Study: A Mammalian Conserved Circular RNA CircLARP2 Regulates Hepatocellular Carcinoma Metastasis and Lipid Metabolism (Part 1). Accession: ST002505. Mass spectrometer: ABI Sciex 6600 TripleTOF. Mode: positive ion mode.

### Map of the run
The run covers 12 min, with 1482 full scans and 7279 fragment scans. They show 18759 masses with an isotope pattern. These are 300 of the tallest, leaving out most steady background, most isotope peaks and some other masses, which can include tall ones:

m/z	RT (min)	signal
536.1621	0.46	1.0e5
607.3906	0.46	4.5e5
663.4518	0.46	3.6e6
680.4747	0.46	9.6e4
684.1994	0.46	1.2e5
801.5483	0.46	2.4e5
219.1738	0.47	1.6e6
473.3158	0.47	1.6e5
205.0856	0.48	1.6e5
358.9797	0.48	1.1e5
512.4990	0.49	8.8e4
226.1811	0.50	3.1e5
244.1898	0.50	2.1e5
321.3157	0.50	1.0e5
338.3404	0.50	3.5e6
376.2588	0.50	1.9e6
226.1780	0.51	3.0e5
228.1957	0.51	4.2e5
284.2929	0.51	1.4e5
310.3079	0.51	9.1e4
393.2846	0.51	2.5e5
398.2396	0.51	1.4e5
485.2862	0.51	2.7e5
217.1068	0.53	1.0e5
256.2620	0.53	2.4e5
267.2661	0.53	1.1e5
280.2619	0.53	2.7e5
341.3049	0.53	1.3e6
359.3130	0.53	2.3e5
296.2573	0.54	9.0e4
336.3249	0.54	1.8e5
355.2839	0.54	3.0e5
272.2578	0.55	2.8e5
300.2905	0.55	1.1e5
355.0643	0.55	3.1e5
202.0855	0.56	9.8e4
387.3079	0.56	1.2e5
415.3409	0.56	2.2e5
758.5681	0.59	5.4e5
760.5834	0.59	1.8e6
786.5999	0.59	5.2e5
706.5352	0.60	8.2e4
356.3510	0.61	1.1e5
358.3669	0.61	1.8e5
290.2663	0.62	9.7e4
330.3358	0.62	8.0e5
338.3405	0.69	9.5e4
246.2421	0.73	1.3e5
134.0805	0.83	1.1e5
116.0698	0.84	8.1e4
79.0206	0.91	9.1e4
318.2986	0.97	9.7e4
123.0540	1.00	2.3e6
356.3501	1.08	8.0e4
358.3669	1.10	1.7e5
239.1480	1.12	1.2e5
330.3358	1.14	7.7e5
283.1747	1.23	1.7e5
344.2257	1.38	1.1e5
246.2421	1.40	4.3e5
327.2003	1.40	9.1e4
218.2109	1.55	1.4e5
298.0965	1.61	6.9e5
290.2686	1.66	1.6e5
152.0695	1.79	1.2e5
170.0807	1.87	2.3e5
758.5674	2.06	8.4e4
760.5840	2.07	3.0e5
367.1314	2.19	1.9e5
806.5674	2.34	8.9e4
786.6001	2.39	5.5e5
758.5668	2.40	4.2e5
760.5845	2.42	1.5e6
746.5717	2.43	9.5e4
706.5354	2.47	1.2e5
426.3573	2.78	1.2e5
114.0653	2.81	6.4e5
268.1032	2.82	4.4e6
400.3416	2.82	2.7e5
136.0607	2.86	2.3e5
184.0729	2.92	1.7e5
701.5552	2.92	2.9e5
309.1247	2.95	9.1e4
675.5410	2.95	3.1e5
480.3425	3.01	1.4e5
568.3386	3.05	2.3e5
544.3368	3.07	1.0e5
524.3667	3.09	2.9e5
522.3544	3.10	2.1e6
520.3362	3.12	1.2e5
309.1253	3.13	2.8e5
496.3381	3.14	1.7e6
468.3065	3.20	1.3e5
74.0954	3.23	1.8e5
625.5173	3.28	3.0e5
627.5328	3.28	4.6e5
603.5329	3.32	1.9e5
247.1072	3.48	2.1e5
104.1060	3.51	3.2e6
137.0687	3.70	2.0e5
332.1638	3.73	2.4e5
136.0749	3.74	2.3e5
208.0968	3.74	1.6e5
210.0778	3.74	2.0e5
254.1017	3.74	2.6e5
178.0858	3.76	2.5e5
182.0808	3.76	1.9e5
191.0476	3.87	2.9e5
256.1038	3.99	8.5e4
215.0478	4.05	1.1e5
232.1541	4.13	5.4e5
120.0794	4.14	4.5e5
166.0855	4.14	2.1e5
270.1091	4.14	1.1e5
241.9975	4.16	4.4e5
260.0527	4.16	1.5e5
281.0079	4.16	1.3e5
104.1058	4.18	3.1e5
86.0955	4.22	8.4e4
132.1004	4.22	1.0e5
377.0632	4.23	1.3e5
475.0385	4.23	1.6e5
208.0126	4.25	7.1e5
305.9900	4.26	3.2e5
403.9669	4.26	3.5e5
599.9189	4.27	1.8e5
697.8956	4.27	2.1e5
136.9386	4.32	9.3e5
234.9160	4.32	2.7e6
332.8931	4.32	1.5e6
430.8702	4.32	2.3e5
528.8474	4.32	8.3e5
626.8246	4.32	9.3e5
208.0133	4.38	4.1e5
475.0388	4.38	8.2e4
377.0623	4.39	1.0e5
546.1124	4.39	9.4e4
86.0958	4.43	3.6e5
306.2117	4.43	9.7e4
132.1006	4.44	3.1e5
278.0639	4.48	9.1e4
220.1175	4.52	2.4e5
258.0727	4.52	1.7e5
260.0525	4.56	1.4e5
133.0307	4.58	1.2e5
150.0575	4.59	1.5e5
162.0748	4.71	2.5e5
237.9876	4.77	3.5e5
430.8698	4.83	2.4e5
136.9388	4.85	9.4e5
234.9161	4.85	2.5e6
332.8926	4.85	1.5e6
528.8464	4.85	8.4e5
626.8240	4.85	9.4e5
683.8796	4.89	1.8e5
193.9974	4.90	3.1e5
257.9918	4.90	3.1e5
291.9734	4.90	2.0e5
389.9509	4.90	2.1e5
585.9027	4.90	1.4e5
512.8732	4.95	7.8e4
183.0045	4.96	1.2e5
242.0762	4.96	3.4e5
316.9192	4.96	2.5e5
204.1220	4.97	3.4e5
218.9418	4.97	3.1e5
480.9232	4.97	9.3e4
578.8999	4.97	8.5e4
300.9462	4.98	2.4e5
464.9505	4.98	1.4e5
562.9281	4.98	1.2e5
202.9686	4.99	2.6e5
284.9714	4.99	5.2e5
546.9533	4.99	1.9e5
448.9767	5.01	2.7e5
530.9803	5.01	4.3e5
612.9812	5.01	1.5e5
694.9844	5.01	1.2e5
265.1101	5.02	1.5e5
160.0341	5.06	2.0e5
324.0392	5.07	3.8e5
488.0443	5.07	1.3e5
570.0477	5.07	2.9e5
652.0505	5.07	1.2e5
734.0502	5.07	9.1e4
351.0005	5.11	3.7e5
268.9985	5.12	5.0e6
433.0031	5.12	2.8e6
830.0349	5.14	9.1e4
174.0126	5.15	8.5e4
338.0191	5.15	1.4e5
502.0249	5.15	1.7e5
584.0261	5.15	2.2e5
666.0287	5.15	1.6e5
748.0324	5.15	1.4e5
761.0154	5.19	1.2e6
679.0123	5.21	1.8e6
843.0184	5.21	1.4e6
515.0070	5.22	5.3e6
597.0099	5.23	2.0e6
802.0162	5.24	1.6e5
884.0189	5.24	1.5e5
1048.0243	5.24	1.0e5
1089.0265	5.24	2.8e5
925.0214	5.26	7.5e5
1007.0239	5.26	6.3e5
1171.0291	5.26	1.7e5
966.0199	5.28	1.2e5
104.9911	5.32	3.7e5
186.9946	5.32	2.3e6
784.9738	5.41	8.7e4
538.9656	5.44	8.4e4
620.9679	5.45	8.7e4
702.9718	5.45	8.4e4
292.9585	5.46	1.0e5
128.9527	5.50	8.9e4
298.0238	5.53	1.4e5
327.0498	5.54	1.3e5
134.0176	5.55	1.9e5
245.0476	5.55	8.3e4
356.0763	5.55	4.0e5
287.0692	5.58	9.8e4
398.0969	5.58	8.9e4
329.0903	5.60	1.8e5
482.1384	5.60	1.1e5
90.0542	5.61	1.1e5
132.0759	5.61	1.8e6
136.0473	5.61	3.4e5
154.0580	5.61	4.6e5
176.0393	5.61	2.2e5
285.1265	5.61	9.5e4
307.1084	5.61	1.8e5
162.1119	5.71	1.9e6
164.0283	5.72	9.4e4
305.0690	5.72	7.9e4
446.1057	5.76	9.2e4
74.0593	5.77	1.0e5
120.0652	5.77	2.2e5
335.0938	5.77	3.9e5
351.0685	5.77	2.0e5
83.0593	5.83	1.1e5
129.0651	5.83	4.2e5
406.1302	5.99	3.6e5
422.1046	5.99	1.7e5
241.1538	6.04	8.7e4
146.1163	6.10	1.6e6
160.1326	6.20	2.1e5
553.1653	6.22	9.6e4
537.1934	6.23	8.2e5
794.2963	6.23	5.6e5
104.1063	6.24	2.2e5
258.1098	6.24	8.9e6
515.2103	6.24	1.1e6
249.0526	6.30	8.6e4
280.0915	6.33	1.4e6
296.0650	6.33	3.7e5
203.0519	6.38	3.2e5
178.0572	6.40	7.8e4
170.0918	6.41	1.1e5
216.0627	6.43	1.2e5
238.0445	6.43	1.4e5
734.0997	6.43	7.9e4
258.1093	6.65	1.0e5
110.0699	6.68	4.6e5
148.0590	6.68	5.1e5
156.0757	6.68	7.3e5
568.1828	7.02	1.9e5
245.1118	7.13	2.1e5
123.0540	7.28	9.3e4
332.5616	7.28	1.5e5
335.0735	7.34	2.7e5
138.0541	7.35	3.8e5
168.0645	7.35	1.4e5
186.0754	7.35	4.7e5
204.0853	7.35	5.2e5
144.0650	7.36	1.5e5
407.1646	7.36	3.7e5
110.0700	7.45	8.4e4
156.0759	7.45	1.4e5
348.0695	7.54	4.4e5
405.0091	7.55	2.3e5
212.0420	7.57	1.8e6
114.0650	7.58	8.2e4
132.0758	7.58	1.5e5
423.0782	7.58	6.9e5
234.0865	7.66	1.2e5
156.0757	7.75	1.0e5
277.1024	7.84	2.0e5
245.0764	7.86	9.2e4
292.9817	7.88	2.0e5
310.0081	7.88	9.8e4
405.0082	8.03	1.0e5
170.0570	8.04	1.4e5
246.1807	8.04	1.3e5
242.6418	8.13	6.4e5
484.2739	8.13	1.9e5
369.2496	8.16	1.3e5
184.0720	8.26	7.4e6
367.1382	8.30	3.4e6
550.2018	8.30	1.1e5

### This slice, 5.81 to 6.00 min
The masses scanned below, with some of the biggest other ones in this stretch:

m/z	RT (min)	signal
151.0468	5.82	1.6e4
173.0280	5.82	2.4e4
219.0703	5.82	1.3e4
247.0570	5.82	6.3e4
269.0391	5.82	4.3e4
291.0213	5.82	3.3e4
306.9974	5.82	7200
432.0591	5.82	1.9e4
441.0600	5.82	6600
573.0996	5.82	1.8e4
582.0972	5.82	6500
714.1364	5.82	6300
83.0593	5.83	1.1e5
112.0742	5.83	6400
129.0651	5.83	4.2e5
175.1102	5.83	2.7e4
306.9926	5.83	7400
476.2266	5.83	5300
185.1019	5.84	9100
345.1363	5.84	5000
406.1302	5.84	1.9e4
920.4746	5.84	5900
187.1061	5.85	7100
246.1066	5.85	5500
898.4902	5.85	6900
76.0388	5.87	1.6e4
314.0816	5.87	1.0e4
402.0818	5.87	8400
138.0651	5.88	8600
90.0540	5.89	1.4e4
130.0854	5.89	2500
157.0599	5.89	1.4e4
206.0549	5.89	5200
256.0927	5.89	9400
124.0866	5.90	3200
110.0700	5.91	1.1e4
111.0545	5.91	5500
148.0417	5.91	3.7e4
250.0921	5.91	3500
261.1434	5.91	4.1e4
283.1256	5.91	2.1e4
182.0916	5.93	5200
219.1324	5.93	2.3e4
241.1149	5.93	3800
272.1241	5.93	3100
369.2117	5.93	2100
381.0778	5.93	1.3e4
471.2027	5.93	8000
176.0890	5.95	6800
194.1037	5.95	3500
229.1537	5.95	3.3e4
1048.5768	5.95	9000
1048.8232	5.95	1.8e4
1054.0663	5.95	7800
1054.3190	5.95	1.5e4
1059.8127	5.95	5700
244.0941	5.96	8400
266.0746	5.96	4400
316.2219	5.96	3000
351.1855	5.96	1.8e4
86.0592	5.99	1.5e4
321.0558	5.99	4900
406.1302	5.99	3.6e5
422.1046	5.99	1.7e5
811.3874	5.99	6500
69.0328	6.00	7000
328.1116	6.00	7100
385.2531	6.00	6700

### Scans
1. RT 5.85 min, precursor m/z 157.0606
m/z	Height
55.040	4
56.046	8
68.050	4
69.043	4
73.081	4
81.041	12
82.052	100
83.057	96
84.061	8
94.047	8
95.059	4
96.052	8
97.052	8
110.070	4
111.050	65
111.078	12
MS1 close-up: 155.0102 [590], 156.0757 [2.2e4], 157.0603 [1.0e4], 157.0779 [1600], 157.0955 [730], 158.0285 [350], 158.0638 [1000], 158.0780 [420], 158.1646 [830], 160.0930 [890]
Composition C6H9N2O3+; not identified further. A better scan would help confirm this.

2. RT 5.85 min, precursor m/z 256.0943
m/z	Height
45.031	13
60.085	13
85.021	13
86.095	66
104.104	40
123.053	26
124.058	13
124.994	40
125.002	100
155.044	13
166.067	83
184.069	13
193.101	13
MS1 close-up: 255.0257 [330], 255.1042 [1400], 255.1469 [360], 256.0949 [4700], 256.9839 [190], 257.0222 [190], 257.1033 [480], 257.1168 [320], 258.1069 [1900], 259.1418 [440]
Ion formula probably C8H19NO6P+. A better scan would help confirm this. Much of the strong signal is not assigned to this ion.

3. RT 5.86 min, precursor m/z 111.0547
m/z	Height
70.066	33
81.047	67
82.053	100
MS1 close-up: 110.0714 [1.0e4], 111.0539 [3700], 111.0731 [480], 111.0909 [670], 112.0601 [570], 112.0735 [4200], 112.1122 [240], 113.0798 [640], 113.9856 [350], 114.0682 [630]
[M+H]+ of C5H6N2O, probably Imidazole-4-acetaldehyde, O=CCc1c[nH]cn1. Class: Azoles. A better scan would help confirm this.
Possible structures for C5H6N2O [M+H]+ (probability): Imidazole-4-acetaldehyde, O=CCc1c[nH]cn1 0.78 | something else 0.22

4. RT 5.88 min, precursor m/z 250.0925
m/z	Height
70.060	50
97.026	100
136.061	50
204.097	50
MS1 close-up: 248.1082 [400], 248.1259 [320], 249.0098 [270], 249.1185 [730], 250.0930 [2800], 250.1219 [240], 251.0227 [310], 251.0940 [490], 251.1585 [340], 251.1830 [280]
Composition C10H12N5O3+; not identified further. Possibly formed in the source.
Annotated peaks: 136.061 C5H6N5+ (loss of C5H6O3)

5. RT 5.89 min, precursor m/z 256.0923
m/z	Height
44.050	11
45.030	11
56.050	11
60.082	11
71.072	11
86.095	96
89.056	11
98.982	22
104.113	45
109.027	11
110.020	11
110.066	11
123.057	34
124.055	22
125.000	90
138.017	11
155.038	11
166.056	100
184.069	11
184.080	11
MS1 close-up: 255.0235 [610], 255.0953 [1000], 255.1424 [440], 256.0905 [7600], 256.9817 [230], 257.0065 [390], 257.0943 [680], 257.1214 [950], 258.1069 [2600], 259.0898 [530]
Ion formula probably C8H19NO6P+. A better scan would help confirm this. Much of the strong signal is not assigned to this ion.

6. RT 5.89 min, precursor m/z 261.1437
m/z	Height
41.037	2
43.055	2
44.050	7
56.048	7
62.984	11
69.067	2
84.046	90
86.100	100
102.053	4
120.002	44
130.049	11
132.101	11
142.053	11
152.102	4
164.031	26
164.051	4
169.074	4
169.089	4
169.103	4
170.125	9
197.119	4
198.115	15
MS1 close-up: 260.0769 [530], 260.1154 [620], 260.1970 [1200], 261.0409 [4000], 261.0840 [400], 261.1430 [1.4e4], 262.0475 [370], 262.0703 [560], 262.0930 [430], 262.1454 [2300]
Composition C11H21N2O5+; not identified further. A better scan would help confirm this. Much of the strong signal is not assigned to this ion.

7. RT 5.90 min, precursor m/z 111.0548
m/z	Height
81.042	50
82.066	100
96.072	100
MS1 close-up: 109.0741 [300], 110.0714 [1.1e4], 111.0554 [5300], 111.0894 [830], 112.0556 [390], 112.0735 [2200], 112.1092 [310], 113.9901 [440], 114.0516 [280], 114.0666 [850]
Ion formula probably C5H7N2O+. Much of the strong signal is not assigned to this ion.

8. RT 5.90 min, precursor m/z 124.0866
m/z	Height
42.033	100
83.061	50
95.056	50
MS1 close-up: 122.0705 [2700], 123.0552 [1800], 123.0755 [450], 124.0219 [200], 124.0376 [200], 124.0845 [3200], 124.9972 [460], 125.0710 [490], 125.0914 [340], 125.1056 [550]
Composition C6H10N3+; not identified further.
Annotated peaks: 42.033 C2H4N+ (loss of C4H6N2) | 83.061 C4H7N2+ (loss of C2H3N)

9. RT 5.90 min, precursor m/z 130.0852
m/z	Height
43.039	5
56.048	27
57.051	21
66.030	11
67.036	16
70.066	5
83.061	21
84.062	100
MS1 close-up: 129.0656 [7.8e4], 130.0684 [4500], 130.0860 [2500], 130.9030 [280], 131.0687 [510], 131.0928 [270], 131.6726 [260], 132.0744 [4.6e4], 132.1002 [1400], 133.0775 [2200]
Low-mass fragments fit 83.061 C4H7N2+, 70.066 C4H8N+. The spectrum may be mixed.

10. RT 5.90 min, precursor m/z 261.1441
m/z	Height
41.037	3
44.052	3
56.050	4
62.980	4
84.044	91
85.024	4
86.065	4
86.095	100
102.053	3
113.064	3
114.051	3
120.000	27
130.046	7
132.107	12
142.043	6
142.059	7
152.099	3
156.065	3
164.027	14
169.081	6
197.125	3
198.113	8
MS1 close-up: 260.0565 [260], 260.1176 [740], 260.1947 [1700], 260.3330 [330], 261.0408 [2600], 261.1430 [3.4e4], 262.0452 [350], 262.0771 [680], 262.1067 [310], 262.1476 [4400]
Composition C11H21N2O5+; not identified further. Much of the strong signal is not assigned to this ion.

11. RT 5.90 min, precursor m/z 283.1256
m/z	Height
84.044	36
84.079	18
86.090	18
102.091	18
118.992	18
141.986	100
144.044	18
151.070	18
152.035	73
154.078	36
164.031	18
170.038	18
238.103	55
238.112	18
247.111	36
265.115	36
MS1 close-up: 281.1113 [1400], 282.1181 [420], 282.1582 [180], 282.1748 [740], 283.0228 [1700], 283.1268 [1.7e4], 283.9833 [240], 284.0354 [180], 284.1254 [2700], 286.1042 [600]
Composition C11H20N2NaO5+; not identified further. Class: Carboxylic acids and derivatives. Another ion of the same compound would help confirm this.
Annotated peaks: 84.044 C4H6NO+ (loss of C7H14NNaO4) | 84.079 C5H10N+ (loss of C6H10NNaO5) | 102.091 C5H12NO+ (loss of C6H8NNaO4) | 144.044 C9H6NO+ | 152.035 C7H6NO3+ | 164.031 C6H7NNaO3+ (loss of C5H13NO2) | 238.103 C10H17NNaO4+ (loss of CH3NO) | 265.115 C11H18N2NaO4+ (loss of H2O)

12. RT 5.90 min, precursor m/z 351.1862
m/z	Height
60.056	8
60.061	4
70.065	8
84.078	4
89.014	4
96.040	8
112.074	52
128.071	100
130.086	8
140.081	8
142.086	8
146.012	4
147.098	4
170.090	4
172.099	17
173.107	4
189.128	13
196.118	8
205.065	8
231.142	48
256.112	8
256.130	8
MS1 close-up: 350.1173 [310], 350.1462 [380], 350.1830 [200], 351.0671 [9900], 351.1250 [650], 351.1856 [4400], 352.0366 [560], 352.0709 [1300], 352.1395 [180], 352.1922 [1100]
Low-mass fragments fit 128.071 C6H10NO2+, 70.065 C4H8N+. The spectrum may be mixed.

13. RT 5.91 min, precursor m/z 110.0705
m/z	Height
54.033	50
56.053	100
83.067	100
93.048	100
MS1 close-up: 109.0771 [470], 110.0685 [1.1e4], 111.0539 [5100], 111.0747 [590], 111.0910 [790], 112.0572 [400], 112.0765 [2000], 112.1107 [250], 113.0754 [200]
Likely formula C5H7N3 ([M+H]+, ion C5H8N3+). Much of the strong signal is not assigned to this ion.

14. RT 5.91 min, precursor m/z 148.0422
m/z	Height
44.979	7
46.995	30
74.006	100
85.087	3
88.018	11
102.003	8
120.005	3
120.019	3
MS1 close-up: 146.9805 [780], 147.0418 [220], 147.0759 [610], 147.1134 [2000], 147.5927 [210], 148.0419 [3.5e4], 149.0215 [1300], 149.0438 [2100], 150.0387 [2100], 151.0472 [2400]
Likely formula C5H9NO2S ([M+H]+, ion C5H10NO2S+). Class: Carboxylic acids and derivatives.
Annotated peaks: 44.979 CHS+ (loss of C4H9NO2) | 46.995 CH3S+ (loss of C4H7NO2) | 74.006 C2H4NS+ (loss of C3H6O2)

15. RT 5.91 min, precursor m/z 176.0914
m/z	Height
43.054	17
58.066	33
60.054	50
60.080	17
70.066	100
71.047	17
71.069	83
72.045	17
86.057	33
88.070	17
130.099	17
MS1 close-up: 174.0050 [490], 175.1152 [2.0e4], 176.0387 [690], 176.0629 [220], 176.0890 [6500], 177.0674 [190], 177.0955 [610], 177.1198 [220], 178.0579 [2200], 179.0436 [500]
Ion formula probably C7H14NO4+. A better scan would help confirm this.

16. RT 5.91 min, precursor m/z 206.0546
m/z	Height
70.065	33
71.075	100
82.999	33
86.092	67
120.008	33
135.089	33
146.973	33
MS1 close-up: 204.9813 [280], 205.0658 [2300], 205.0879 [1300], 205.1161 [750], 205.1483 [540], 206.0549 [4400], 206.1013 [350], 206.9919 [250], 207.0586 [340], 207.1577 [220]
Composition C5H14NNaO4P+; not identified further. Another ion of the same compound would help confirm this. Much of the strong signal is not assigned to this ion.

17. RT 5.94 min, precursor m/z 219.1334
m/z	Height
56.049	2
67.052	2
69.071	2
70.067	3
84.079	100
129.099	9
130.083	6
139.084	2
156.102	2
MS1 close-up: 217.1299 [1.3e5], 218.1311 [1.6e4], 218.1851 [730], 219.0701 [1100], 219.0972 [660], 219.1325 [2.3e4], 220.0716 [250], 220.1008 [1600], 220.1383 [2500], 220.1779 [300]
Ion formula probably C9H19N2O4+. The call may need more than this one scan.
Annotated peaks: 84.079 C5H10N+ (loss of C4H9NO4)

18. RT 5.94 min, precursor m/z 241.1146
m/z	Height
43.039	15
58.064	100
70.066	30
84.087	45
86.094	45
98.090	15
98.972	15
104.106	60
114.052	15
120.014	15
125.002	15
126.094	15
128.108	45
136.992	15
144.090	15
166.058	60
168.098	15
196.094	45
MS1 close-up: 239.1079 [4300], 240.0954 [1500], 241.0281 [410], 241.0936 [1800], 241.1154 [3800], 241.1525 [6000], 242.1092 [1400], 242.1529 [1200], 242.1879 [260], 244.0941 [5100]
Likely formula C9H18N2O4 ([M+Na]+, ion C9H18N2NaO4+). Class: Carboxylic acids and derivatives. Another ion of the same compound would help confirm this.
Annotated peaks: 58.064 C3H8N+ (loss of C6H10NNaO4) | 70.066 C4H8N+ (loss of C5H10NNaO4) | 104.106 C5H14NO+ (loss of C4H4NNaO3) | 114.052 C3H9NNaO2+ (loss of C6H9NO2) | 128.108 C7H14NO+ (loss of C2H4NNaO3) | 168.098 C7H15NNaO2+ (loss of C2H3NO2) | 196.094 C8H15NNaO3+ (loss of CH3NO)

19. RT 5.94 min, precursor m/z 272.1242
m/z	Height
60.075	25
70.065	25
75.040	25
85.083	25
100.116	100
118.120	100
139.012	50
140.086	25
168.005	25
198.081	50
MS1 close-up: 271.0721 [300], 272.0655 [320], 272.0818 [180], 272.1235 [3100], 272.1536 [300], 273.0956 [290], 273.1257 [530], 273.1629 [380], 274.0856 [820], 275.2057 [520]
Ion formula probably C9H23NO6P+. A better scan would help confirm this. Much of the strong signal is not assigned to this ion.

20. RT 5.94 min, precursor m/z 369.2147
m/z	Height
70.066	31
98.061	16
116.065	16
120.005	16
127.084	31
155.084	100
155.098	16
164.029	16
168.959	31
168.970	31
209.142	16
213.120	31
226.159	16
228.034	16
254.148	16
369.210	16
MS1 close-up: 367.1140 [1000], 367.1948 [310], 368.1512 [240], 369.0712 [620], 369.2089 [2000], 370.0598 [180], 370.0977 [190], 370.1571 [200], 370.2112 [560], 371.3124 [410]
Low-mass fragments fit 98.061 C5H8NO+, 70.066 C4H8N+.

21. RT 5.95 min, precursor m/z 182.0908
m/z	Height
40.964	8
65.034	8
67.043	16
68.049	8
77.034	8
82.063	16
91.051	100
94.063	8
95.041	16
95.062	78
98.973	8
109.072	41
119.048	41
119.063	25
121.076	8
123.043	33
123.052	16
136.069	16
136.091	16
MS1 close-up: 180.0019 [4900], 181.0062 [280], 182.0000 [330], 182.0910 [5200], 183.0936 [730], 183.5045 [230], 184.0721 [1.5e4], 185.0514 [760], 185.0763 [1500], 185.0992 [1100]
Ion formula probably C6H13N3NaO2+. Another ion of the same compound would help confirm this. Much of the strong signal is not assigned to this ion.

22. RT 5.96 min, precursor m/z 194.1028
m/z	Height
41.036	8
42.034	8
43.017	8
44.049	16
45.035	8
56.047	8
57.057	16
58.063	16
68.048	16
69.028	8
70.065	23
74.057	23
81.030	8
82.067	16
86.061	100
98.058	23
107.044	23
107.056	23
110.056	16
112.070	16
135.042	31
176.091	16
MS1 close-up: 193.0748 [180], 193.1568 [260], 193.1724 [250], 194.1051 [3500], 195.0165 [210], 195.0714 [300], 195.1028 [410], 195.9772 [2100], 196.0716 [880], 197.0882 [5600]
Ion formula probably C7H16NO5+. A better scan would help confirm this.

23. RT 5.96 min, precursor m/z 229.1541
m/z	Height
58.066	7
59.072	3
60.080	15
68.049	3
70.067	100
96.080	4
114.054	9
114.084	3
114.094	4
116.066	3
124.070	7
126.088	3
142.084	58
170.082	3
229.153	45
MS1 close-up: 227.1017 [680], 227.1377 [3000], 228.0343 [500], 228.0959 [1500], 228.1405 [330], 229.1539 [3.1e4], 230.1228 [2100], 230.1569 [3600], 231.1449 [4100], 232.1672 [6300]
Composition C11H21N2O3+; not identified further. A better scan would help confirm this. Much of the strong signal is not assigned to this ion.

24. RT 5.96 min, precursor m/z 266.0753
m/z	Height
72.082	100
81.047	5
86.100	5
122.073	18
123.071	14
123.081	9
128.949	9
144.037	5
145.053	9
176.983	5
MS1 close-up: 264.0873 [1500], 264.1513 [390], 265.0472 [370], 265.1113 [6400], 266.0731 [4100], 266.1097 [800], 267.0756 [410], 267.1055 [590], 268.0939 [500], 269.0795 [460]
Likely formula C7H18NO6P ([M+Na]+, ion C7H18NNaO6P+). Class: Organic phosphoric acids and derivatives. Another ion of the same compound would help confirm this.
Annotated peaks: 72.082 C4H10N+ (loss of C3H8NaO6P)

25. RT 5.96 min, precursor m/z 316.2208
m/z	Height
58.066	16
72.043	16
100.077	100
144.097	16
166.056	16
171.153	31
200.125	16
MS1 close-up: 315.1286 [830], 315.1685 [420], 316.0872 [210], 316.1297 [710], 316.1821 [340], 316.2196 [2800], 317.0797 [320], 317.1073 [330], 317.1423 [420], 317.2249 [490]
Low-mass fragments fit 100.077 C5H10NO+, 58.066 C3H8N+.

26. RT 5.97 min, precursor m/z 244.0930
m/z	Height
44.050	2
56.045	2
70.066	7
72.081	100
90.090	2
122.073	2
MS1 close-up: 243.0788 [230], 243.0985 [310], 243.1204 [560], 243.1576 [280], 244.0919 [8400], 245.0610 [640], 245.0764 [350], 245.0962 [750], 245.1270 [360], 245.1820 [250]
Elutes with scan 24, and the two masses fit one molecule, C7H18NO6P, as [M+Na]+ there and [M+H]+ here. [M+H]+ of C7H18NO6P; best candidate, uncertain: CN(C)CCOP(=O)(O)OCC(O)CO. Class: Organic phosphoric acids and derivatives.
Annotated peaks: 70.066 C4H8N+ | 72.081 C4H10N+ (loss of C3H9O6P)
Possible structures for C7H18NO6P [M+H]+ (probability): CN(C)CCOP(=O)(O)OCC(O)CO 0.53 | something else 0.47

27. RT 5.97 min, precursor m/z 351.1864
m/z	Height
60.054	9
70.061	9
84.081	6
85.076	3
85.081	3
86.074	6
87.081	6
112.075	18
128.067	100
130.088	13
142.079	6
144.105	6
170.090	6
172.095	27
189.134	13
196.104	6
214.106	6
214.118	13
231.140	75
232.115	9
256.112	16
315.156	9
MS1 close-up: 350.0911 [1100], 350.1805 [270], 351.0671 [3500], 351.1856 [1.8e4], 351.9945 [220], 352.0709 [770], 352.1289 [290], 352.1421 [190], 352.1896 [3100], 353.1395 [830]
Losses from the precursor: C6H10O5 to 189.134. Low-mass fragments fit 84.081 C5H10N+.

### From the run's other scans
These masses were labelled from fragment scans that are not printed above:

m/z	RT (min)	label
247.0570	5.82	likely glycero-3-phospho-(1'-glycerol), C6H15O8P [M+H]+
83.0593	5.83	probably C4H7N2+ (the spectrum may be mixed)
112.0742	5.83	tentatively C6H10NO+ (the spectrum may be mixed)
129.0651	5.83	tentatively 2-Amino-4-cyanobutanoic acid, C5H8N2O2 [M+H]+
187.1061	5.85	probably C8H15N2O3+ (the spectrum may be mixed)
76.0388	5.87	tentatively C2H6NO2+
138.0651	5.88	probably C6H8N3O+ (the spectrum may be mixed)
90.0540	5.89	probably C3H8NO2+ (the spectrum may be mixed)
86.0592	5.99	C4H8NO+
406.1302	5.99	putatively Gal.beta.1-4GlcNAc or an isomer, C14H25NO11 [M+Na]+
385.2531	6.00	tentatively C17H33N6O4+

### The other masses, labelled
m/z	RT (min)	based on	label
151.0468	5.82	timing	probably [M+Na]+ of the molecule that gives 129.0651 (tentatively 2-Amino-4-cyanobutanoic acid)
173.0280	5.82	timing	probably [M+2Na-H]+ of the molecule that gives 129.0651 (tentatively 2-Amino-4-cyanobutanoic acid)
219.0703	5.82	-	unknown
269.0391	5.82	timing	probably [M+Na]+ of the molecule that gives 247.0570 (likely glycero-3-phospho-(1'-glycerol))
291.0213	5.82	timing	probably [M+2Na-H]+ of the molecule that gives 247.0570 (likely glycero-3-phospho-(1'-glycerol))
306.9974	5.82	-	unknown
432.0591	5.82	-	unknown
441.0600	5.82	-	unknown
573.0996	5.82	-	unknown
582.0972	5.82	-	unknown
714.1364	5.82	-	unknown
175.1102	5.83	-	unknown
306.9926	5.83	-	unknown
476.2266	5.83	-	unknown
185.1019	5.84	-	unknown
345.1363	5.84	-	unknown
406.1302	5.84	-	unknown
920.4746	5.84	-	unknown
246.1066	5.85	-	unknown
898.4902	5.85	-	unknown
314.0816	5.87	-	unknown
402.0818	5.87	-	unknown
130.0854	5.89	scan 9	unknown
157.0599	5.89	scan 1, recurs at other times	probably C6H9N2O3+ (perhaps background, or a peak's tail)
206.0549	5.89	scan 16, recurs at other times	probably C5H14NNaO4P+ (the spectrum may be mixed) (perhaps background, or a peak's tail)
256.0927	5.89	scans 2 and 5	tentatively C8H19NO6P+ (the spectrum may be mixed)
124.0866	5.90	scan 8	C6H10N3+
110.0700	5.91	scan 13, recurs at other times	probably C5H7N3 [M+H]+ (the spectrum may be mixed) (perhaps background, or a peak's tail)
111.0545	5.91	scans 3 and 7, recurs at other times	likely Imidazole-4-acetaldehyde, C5H6N2O [M+H]+ (perhaps background, or a peak's tail)
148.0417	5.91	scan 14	probably C5H9NO2S [M+H]+
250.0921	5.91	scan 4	probably C10H12N5O3+
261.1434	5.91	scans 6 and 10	probably C11H21N2O5+ (the spectrum may be mixed)
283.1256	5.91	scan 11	probably C11H20N2NaO5+
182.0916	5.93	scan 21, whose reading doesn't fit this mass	unknown
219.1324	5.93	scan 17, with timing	probably [M+H]+ of the molecule that gives 241.1149 (C9H18N2O4)
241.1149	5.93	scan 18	probably C9H18N2O4 [M+Na]+
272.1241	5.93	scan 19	tentatively C9H23NO6P+ (the spectrum may be mixed)
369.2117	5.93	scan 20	unknown
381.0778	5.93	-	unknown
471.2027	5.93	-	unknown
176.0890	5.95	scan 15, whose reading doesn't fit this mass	unknown
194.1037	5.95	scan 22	tentatively C7H16NO5+
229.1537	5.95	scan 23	probably C11H21N2O3+ (the spectrum may be mixed)
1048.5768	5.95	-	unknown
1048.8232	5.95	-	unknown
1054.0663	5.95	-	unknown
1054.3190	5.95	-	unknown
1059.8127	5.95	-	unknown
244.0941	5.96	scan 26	tentatively CN(C)CCOP(=O)(O)OCC(O)CO, C7H18NO6P [M+H]+
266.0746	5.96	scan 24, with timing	probably [M+Na]+ of the molecule that gives 244.0941 (tentatively CN(C)CCOP(=O)(O)OCC(O)CO)
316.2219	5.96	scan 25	unknown
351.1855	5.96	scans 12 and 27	unknown
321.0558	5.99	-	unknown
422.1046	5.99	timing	probably [M+K]+ of the molecule that gives 406.1302 (putatively Gal.beta.1-4GlcNAc or an isomer)
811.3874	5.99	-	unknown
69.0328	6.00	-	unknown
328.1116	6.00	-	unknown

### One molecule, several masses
- At 5.82 min, 3 masses probably come from one molecule, likely glycero-3-phospho-(1'-glycerol) (C6H15O8P): 247.0570 [M+H]+, 269.0391 [M+Na]+ and 291.0213 [M+2Na-H]+.
- At 5.83 min, 3 masses probably come from one molecule, tentatively 2-Amino-4-cyanobutanoic acid (C5H8N2O2): 129.0651 [M+H]+, 151.0468 [M+Na]+ and 173.0280 [M+2Na-H]+.
- At 5.93 min, 2 masses probably come from one molecule, C9H18N2O4: 241.1149 [M+Na]+ and 219.1324 [M+H]+.
- At 5.96 min, 2 masses probably come from one molecule, tentatively CN(C)CCOP(=O)(O)OCC(O)CO (C7H18NO6P): 244.0941 [M+H]+ and 266.0746 [M+Na]+.
- At 5.99 min, 2 masses probably come from one molecule, putatively Gal.beta.1-4GlcNAc or an isomer (C14H25NO11): 406.1302 [M+Na]+ and 422.1046 [M+K]+.